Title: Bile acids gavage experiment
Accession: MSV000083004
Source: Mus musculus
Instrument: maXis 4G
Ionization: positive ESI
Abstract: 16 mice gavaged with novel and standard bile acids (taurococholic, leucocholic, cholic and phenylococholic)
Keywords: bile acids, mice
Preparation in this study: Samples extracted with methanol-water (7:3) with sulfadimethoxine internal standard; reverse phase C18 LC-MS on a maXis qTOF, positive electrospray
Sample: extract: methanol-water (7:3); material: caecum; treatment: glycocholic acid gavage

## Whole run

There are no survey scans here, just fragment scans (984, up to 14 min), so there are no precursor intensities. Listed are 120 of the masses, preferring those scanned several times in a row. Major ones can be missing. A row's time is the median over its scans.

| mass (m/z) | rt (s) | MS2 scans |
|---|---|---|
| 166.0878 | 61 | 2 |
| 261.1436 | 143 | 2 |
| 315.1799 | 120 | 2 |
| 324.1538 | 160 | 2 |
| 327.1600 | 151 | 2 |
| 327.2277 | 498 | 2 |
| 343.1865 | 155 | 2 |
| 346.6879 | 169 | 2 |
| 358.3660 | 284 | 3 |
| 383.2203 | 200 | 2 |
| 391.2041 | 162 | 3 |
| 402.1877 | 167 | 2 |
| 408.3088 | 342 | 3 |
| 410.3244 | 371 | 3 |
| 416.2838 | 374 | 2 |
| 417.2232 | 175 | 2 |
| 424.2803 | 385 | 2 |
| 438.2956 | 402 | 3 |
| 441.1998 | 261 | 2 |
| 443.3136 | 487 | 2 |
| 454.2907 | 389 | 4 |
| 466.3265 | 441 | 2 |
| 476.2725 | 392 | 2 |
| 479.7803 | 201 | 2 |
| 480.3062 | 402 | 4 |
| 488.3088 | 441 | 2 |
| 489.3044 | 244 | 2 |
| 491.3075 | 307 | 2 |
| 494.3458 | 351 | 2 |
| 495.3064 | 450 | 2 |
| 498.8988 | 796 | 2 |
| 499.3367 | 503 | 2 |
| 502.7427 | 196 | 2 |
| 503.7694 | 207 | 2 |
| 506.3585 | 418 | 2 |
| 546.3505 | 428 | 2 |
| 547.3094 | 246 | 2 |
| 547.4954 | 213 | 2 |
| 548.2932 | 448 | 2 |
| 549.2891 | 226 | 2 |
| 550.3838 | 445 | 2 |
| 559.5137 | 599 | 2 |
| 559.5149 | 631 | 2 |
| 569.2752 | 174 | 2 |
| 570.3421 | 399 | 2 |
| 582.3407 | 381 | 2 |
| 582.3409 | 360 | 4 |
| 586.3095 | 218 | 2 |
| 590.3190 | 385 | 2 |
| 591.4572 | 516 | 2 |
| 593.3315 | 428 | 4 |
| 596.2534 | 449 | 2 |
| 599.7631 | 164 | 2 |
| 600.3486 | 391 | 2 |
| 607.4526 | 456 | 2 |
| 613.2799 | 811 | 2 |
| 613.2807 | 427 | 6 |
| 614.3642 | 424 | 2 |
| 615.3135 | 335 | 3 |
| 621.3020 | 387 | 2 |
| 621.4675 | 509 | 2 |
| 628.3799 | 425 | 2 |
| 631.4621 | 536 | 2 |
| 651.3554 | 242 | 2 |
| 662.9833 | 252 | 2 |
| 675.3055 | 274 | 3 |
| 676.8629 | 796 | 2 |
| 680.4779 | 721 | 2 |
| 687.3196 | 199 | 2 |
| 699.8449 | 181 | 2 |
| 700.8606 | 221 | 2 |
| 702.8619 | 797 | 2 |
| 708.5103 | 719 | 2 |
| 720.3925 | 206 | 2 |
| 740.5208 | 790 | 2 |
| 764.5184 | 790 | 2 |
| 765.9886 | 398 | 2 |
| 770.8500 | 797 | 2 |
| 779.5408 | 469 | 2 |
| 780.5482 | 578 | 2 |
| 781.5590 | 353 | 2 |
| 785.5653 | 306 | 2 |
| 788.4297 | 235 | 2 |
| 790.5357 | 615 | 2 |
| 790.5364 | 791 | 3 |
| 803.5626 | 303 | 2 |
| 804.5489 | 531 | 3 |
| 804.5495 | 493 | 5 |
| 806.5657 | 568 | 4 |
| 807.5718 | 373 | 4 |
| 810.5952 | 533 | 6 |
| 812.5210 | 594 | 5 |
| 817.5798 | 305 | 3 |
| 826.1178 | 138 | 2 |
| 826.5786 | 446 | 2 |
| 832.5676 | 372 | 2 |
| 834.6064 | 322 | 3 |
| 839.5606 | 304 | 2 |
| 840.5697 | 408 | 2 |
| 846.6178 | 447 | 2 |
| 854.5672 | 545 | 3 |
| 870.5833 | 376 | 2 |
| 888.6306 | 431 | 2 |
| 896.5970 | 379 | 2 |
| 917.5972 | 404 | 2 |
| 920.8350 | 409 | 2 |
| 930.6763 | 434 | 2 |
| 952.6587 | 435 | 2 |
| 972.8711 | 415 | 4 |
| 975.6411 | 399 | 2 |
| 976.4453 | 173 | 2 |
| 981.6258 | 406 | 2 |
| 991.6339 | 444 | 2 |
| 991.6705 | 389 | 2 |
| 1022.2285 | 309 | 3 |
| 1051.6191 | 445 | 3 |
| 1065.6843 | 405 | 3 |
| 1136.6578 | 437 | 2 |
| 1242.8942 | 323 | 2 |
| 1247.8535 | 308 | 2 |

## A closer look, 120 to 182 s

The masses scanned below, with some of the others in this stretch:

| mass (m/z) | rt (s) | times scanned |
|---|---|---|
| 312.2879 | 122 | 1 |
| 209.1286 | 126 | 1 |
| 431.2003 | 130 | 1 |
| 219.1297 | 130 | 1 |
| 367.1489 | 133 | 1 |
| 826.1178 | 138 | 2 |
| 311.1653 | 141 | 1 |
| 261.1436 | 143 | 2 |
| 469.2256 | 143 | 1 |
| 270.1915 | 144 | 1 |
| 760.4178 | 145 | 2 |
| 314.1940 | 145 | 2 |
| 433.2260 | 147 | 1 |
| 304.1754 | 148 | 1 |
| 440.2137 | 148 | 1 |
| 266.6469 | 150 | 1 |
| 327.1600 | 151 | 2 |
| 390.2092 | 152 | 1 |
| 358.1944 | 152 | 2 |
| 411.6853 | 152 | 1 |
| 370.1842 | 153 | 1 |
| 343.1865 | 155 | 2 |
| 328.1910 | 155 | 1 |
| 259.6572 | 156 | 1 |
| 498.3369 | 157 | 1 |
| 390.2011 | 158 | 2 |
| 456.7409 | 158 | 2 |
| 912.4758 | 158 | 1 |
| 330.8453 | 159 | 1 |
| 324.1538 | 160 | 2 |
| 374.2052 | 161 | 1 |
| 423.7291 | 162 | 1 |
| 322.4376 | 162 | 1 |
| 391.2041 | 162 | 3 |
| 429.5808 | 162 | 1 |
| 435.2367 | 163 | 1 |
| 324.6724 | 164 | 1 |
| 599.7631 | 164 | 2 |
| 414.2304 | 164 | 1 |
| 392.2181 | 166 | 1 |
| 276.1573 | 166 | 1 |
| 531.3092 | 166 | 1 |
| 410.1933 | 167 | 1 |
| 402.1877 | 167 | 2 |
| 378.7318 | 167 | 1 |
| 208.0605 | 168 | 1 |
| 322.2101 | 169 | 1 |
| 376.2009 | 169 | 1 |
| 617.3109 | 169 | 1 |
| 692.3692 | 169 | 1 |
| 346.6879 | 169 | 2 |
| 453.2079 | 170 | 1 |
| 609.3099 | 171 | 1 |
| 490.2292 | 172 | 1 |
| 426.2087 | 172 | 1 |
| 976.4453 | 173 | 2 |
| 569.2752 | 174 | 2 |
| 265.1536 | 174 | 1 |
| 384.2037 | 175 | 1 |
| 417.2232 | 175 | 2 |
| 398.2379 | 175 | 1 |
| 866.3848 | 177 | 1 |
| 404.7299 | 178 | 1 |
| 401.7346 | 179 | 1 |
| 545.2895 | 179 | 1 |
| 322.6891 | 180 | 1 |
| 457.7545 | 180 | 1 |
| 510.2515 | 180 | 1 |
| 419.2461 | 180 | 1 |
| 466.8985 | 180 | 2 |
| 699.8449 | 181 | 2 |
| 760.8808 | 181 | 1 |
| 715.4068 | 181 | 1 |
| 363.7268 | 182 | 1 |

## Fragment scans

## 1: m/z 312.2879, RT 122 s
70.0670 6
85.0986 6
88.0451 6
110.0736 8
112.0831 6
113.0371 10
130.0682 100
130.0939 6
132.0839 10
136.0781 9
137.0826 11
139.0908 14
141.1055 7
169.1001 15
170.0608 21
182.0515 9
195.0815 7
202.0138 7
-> Tentative composition C19H38NO2+. Much of the strong signal is not assigned to this ion.

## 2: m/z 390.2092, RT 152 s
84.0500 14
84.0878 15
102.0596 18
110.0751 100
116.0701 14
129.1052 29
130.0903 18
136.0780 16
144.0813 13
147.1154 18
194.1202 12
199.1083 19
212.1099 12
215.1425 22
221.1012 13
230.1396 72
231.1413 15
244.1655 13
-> Low-mass fragments fit 144.0813 C10H10N+, 116.0701 C5H10NO2+.

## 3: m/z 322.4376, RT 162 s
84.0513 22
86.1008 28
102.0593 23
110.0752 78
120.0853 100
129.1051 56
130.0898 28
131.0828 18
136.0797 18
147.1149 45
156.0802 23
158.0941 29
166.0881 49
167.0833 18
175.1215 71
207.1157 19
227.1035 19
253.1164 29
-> Unknown.

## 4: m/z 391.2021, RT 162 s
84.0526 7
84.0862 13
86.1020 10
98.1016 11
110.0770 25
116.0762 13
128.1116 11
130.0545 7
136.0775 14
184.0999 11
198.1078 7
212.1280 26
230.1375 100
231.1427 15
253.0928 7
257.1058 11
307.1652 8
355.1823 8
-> Unassigned.

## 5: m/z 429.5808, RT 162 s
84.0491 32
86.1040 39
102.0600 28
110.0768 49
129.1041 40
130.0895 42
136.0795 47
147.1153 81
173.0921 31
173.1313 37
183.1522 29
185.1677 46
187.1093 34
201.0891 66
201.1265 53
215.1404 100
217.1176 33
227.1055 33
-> Low-mass fragments fit 173.0921 C7H13N2O3+.

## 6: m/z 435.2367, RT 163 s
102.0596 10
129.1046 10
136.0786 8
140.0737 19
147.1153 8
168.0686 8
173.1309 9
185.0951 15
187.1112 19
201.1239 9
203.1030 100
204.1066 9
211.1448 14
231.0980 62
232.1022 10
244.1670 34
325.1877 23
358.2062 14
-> Reads as magnesium adduct ion (MgC15H38N3O8Na+).

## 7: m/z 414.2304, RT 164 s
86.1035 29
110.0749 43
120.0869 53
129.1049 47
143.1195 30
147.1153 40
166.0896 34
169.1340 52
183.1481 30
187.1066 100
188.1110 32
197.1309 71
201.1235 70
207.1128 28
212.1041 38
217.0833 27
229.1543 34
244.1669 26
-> Low-mass fragments fit 169.1340 C9H17N2O+.

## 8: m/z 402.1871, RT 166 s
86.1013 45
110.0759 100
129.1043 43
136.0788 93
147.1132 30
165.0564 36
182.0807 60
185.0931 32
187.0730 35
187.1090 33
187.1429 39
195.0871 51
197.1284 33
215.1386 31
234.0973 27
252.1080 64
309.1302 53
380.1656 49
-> Low-mass fragments fit 147.1132 C6H15N2O2+.

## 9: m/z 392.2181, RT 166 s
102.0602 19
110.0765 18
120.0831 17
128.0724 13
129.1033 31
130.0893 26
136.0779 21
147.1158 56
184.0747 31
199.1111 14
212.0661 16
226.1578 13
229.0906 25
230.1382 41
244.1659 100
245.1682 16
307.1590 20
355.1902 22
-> Unknown.

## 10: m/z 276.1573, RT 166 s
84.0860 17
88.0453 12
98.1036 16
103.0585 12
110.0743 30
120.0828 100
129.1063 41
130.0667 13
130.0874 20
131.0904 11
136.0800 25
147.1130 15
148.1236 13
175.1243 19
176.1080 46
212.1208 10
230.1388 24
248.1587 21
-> Low-mass fragments fit 147.1130 C6H15N2O2+.

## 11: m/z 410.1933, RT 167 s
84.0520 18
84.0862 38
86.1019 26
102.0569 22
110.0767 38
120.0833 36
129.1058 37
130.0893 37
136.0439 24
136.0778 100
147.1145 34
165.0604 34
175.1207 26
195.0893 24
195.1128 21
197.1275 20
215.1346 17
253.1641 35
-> Unknown.

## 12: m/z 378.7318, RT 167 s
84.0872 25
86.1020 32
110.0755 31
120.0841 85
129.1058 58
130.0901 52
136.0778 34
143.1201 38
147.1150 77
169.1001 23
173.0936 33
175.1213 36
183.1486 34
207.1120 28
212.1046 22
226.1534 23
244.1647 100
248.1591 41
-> No confident match or formula.

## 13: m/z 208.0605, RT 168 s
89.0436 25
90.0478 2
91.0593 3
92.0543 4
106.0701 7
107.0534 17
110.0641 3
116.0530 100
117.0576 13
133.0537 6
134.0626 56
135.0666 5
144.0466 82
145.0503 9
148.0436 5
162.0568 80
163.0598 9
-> Composition C10H10NO4+; not identified further. Another ion of the same compound would help confirm this. Much of the strong signal is not assigned to this ion.

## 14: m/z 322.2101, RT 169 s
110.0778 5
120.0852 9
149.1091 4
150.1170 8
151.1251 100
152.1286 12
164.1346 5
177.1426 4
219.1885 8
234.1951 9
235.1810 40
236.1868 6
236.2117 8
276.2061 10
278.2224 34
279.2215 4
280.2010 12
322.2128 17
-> Losses from the precursor: C2H2O to 280.2010, CO2 to 278.2224.

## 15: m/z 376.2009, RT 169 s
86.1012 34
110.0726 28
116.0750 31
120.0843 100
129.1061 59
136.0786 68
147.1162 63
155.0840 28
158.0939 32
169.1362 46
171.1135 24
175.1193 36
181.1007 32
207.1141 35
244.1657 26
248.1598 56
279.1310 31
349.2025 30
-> Low-mass fragments fit 147.1162 C11H15+.

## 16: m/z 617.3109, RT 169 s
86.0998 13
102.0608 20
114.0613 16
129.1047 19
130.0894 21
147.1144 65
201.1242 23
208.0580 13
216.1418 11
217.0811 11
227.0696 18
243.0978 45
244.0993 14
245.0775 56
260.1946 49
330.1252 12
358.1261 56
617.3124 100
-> Likely formula C26H44N6O11 ([M+H]+, ion C26H45N6O11+).
Peak formulas, by exact mass: m/z 617.3124 precursor; m/z 358.1261 C14H20N3O8+; m/z 243.0978 C10H15N2O5+; m/z 201.1242 C9H17N2O3+

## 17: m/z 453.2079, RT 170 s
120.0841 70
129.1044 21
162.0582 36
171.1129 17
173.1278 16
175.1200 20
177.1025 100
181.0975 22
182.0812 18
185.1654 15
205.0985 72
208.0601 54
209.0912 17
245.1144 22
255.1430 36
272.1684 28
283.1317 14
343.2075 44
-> Losses from the precursor: C12H20O10 to 129.1044.

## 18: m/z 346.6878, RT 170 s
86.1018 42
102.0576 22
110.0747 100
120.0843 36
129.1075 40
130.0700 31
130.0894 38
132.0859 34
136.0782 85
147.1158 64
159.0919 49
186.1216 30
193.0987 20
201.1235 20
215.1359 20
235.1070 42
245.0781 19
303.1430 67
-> Not annotated.

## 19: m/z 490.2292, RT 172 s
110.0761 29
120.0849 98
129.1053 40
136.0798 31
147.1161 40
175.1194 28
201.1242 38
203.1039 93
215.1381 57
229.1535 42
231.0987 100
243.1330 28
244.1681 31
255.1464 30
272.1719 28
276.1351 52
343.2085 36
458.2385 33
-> No annotation.

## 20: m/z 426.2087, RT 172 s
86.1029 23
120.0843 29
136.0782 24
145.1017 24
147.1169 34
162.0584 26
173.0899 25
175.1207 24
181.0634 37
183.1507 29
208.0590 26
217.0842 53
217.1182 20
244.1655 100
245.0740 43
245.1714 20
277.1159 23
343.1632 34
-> Low-mass fragments fit 147.1169 C11H15+, 145.1017 C11H13+.

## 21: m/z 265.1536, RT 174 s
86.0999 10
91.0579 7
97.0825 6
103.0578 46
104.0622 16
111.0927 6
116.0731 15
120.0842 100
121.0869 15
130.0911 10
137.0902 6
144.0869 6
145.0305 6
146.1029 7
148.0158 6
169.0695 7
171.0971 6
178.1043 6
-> Composition C14H21N2O3+; not identified further. Much of the strong signal is not assigned to this ion.

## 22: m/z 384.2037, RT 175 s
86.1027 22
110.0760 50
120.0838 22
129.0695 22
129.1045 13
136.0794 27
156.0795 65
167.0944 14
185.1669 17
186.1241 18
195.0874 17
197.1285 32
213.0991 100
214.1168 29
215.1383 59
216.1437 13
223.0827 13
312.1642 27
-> Low-mass fragments fit 129.0695 C10H9+.

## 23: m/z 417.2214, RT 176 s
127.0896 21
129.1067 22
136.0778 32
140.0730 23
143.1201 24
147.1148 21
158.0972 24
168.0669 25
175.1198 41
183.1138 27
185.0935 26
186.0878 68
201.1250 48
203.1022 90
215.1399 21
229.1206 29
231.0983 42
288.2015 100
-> Low-mass fragments fit 158.0972 C11H12N+.

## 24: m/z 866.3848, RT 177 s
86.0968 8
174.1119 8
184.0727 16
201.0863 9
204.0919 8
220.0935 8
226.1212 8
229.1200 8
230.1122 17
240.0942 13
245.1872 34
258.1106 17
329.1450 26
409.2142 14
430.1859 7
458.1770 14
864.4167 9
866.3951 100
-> Low-mass fragments fit 86.0968 C5H12N+.

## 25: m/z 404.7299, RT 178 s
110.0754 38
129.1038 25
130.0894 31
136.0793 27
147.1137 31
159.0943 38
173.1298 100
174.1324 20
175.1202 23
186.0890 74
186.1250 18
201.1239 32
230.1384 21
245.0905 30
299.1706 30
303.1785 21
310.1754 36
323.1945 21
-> No confident match or formula.

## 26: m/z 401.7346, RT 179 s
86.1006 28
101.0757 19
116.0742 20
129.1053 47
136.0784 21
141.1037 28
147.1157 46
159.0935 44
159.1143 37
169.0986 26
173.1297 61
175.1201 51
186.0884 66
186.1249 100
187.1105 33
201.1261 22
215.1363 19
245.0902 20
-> No annotation.

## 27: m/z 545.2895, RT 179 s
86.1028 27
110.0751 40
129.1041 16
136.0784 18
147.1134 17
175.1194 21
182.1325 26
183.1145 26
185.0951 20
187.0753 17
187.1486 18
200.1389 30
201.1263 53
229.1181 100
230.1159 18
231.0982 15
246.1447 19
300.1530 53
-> Not annotated.

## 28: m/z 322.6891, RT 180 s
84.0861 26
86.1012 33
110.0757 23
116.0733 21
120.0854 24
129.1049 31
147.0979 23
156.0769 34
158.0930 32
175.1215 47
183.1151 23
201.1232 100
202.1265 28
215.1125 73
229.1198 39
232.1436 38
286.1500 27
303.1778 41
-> Not annotated.

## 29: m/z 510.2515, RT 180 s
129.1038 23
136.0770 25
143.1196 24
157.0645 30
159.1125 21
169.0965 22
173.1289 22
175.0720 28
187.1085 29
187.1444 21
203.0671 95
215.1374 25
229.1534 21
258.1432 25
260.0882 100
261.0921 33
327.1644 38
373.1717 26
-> Tentative composition C21H37N5NaO8+. Another ion of the same compound would help confirm this.
Peak formulas, by exact mass: m/z 327.1644 C12H24N4NaO5+; m/z 260.0882 C9H14N3O6+; m/z 258.1432 C9H21N3NaO4+; m/z 229.1534 C9H22N2NaO3+; m/z 215.1374 C8H20N2NaO3+; m/z 187.1444 C9H19N2O2+; m/z 187.1085 C8H15N2O3+; m/z 175.0720 C6H11N2O4+; m/z 173.1289 C8H17N2O2+; m/z 169.0965 C8H13N2O2+; m/z 159.1125 C7H15N2O2+; m/z 157.0645 C11H9O+

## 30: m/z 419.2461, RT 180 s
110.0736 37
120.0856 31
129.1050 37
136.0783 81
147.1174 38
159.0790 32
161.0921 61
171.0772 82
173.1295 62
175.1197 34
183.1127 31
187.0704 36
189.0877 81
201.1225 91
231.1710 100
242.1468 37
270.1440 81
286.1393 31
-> Likely formula C18H34N4O7 ([M+H]+, ion C18H35N4O7+). This scan alone may not settle the call.
Peak formulas, by exact mass: m/z 286.1393 C12H20N3O5+; m/z 270.1440 C12H20N3O4+; m/z 231.1710 C11H23N2O3+; m/z 189.0877 C7H13N2O4+; m/z 183.1127 C9H15N2O2+; m/z 175.1197 C6H15N4O2+; m/z 173.1295 C8H17N2O2+; m/z 171.0772 C7H11N2O3+; m/z 161.0921 C6H13N2O3+; m/z 159.0790 C9H9N3+•; m/z 147.1174 C11H15+
Chance of each structure for C18H34N4O7 [M+H]+: CC(C)CC(NC(=O)C(NC(=O)C(NC(=O)C(N)CO)C(C)O)C(C)C)C(=O)O, p=0.16; CCC(C)C(NC(=O)C(NC(=O)C(NC(=O)C(N)CO)C(C)O)C(C)C)C(=O)O (in silico), p=0.03; none of these, p=0.81

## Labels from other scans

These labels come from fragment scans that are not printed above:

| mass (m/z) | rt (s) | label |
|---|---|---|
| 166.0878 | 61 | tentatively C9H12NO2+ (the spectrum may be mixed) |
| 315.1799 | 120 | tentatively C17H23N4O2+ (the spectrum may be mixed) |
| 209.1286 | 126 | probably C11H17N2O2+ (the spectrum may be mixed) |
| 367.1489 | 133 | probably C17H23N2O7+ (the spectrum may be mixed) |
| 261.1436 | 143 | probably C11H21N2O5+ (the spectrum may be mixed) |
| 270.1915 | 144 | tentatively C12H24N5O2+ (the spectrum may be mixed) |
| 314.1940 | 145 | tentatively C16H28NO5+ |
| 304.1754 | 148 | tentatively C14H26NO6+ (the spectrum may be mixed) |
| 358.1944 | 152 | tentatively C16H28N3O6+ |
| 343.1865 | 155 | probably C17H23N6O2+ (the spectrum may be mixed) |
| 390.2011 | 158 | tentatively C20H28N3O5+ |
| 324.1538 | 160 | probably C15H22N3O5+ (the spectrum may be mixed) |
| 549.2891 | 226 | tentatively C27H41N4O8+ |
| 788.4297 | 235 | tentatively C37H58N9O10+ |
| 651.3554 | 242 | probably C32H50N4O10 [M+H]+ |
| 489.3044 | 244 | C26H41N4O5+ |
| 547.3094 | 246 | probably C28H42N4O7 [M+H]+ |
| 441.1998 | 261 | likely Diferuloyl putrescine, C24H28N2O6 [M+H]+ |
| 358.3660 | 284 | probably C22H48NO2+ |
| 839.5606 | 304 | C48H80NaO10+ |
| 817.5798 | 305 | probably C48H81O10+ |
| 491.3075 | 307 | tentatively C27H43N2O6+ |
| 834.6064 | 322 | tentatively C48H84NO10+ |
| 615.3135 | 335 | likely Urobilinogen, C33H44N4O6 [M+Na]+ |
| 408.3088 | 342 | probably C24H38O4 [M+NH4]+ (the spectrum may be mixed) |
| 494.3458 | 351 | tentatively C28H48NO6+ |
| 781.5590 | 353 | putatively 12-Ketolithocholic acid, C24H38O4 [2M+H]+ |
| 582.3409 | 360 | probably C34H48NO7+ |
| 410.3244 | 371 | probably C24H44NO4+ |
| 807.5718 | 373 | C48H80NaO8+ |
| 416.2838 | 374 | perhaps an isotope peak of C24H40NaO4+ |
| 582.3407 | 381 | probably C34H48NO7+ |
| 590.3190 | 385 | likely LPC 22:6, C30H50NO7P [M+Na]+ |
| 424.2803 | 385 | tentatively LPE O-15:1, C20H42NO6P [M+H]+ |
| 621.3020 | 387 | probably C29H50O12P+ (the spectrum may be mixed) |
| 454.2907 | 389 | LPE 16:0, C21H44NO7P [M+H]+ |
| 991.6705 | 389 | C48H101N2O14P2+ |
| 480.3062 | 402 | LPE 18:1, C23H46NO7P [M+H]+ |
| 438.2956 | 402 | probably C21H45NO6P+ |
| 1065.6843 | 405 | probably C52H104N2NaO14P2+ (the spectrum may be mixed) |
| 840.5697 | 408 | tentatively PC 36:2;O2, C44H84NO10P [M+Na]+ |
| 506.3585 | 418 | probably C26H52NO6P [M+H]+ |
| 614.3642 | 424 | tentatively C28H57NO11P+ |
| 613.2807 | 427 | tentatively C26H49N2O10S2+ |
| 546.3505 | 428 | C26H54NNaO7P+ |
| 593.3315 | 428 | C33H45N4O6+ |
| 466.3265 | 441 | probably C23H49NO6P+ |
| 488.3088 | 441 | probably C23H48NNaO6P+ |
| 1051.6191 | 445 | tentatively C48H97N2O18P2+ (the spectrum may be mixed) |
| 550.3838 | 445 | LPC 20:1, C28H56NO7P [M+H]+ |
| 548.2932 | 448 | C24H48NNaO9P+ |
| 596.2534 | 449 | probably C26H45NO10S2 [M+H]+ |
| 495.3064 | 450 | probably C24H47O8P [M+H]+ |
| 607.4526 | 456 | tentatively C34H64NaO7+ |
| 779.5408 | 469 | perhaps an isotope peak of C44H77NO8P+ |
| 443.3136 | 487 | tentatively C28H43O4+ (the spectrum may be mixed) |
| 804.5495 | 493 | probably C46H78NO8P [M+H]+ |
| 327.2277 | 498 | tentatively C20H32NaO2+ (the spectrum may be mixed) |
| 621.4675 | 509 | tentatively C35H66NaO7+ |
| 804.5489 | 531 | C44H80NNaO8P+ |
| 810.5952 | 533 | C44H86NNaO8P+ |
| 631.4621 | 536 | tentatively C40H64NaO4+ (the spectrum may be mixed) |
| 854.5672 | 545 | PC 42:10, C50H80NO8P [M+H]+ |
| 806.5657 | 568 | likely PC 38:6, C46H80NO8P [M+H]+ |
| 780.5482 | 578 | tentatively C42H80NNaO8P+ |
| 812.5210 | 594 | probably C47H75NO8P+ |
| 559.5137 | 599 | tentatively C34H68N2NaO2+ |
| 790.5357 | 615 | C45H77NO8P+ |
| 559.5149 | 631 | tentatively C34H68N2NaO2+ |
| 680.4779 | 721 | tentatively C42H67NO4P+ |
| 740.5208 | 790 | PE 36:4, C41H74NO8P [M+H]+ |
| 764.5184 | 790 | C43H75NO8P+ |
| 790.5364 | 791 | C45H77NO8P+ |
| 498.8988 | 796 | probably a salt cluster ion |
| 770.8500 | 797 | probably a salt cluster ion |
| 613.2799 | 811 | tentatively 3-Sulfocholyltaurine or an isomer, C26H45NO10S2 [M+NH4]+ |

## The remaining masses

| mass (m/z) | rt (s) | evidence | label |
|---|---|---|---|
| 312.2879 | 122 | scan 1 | tentatively C19H38NO2+ (the spectrum may be mixed) |
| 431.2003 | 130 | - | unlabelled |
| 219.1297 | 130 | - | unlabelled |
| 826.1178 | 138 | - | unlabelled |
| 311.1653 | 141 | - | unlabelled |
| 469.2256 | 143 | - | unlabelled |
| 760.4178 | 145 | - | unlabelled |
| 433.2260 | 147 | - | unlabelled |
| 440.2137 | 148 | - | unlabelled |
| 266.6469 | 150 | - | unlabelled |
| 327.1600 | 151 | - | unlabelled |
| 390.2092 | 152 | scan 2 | unlabelled |
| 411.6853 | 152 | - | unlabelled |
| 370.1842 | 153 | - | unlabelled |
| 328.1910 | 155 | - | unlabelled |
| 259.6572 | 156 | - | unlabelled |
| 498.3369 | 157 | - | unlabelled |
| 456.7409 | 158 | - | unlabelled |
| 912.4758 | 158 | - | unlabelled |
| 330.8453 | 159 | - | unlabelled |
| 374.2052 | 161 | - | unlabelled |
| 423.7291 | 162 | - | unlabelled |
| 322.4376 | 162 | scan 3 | unlabelled |
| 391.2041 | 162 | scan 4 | unlabelled |
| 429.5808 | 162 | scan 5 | unlabelled |
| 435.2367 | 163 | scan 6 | probably a magnesium adduct ion |
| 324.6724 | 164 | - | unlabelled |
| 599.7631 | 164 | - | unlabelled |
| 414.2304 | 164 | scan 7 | unlabelled |
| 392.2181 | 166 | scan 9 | unlabelled |
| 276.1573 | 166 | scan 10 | unlabelled |
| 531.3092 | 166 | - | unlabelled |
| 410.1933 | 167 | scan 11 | unlabelled |
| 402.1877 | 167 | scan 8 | unlabelled |
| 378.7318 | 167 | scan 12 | unlabelled |
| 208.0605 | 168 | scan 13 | probably C10H10NO4+ (the spectrum may be mixed) |
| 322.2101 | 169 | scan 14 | unlabelled |
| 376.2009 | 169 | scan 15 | unlabelled |
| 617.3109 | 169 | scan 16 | probably C26H44N6O11 [M+H]+ |
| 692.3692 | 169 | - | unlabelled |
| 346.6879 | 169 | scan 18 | unlabelled |
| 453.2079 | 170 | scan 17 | unlabelled |
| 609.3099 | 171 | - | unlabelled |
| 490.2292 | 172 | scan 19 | unlabelled |
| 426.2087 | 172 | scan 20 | unlabelled |
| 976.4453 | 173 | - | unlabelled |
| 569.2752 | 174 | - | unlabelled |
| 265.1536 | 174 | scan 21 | probably C14H21N2O3+ (the spectrum may be mixed) |
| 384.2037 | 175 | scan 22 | unlabelled |
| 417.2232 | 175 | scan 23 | unlabelled |
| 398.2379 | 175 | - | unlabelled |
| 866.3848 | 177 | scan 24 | unlabelled |
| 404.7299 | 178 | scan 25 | unlabelled |
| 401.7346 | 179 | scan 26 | unlabelled |
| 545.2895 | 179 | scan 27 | unlabelled |
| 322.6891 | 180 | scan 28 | unlabelled |
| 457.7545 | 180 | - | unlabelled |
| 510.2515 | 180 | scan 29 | tentatively C21H37N5NaO8+ |
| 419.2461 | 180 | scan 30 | probably C18H34N4O7 [M+H]+ |
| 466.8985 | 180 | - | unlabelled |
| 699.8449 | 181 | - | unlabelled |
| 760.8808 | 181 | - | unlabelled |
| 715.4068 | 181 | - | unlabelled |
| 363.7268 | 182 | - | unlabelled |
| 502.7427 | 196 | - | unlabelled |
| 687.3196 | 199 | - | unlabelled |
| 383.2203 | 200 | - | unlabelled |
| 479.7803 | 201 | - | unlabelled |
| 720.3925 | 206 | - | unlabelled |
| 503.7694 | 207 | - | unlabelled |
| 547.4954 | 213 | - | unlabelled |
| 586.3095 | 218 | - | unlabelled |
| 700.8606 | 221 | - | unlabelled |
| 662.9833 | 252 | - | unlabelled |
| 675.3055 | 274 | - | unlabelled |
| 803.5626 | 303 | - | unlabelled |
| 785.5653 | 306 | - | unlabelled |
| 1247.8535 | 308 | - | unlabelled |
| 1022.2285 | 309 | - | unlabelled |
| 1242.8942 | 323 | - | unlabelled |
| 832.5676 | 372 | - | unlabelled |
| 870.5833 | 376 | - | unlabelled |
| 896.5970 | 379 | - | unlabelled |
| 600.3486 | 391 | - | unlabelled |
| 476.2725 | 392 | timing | probably [M+Na]+ of the molecule that gives 454.2907 (LPE 16:0) |
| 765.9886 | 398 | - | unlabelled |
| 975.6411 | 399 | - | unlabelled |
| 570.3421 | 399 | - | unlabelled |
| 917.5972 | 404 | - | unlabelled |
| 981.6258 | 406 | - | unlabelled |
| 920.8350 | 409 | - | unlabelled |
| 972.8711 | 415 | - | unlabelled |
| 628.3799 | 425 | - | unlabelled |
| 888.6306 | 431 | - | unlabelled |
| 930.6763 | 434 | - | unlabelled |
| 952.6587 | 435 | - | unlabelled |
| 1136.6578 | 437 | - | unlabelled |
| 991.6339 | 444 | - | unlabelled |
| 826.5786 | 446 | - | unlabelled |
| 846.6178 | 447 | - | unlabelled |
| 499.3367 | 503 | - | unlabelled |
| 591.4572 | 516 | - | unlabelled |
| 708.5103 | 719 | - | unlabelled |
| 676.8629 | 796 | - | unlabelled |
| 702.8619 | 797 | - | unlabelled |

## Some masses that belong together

- At 389 s, 2 masses probably come from one molecule, LPE 16:0 (C21H44NO7P): 454.2907 [M+H]+ and 476.2725 [M+Na]+.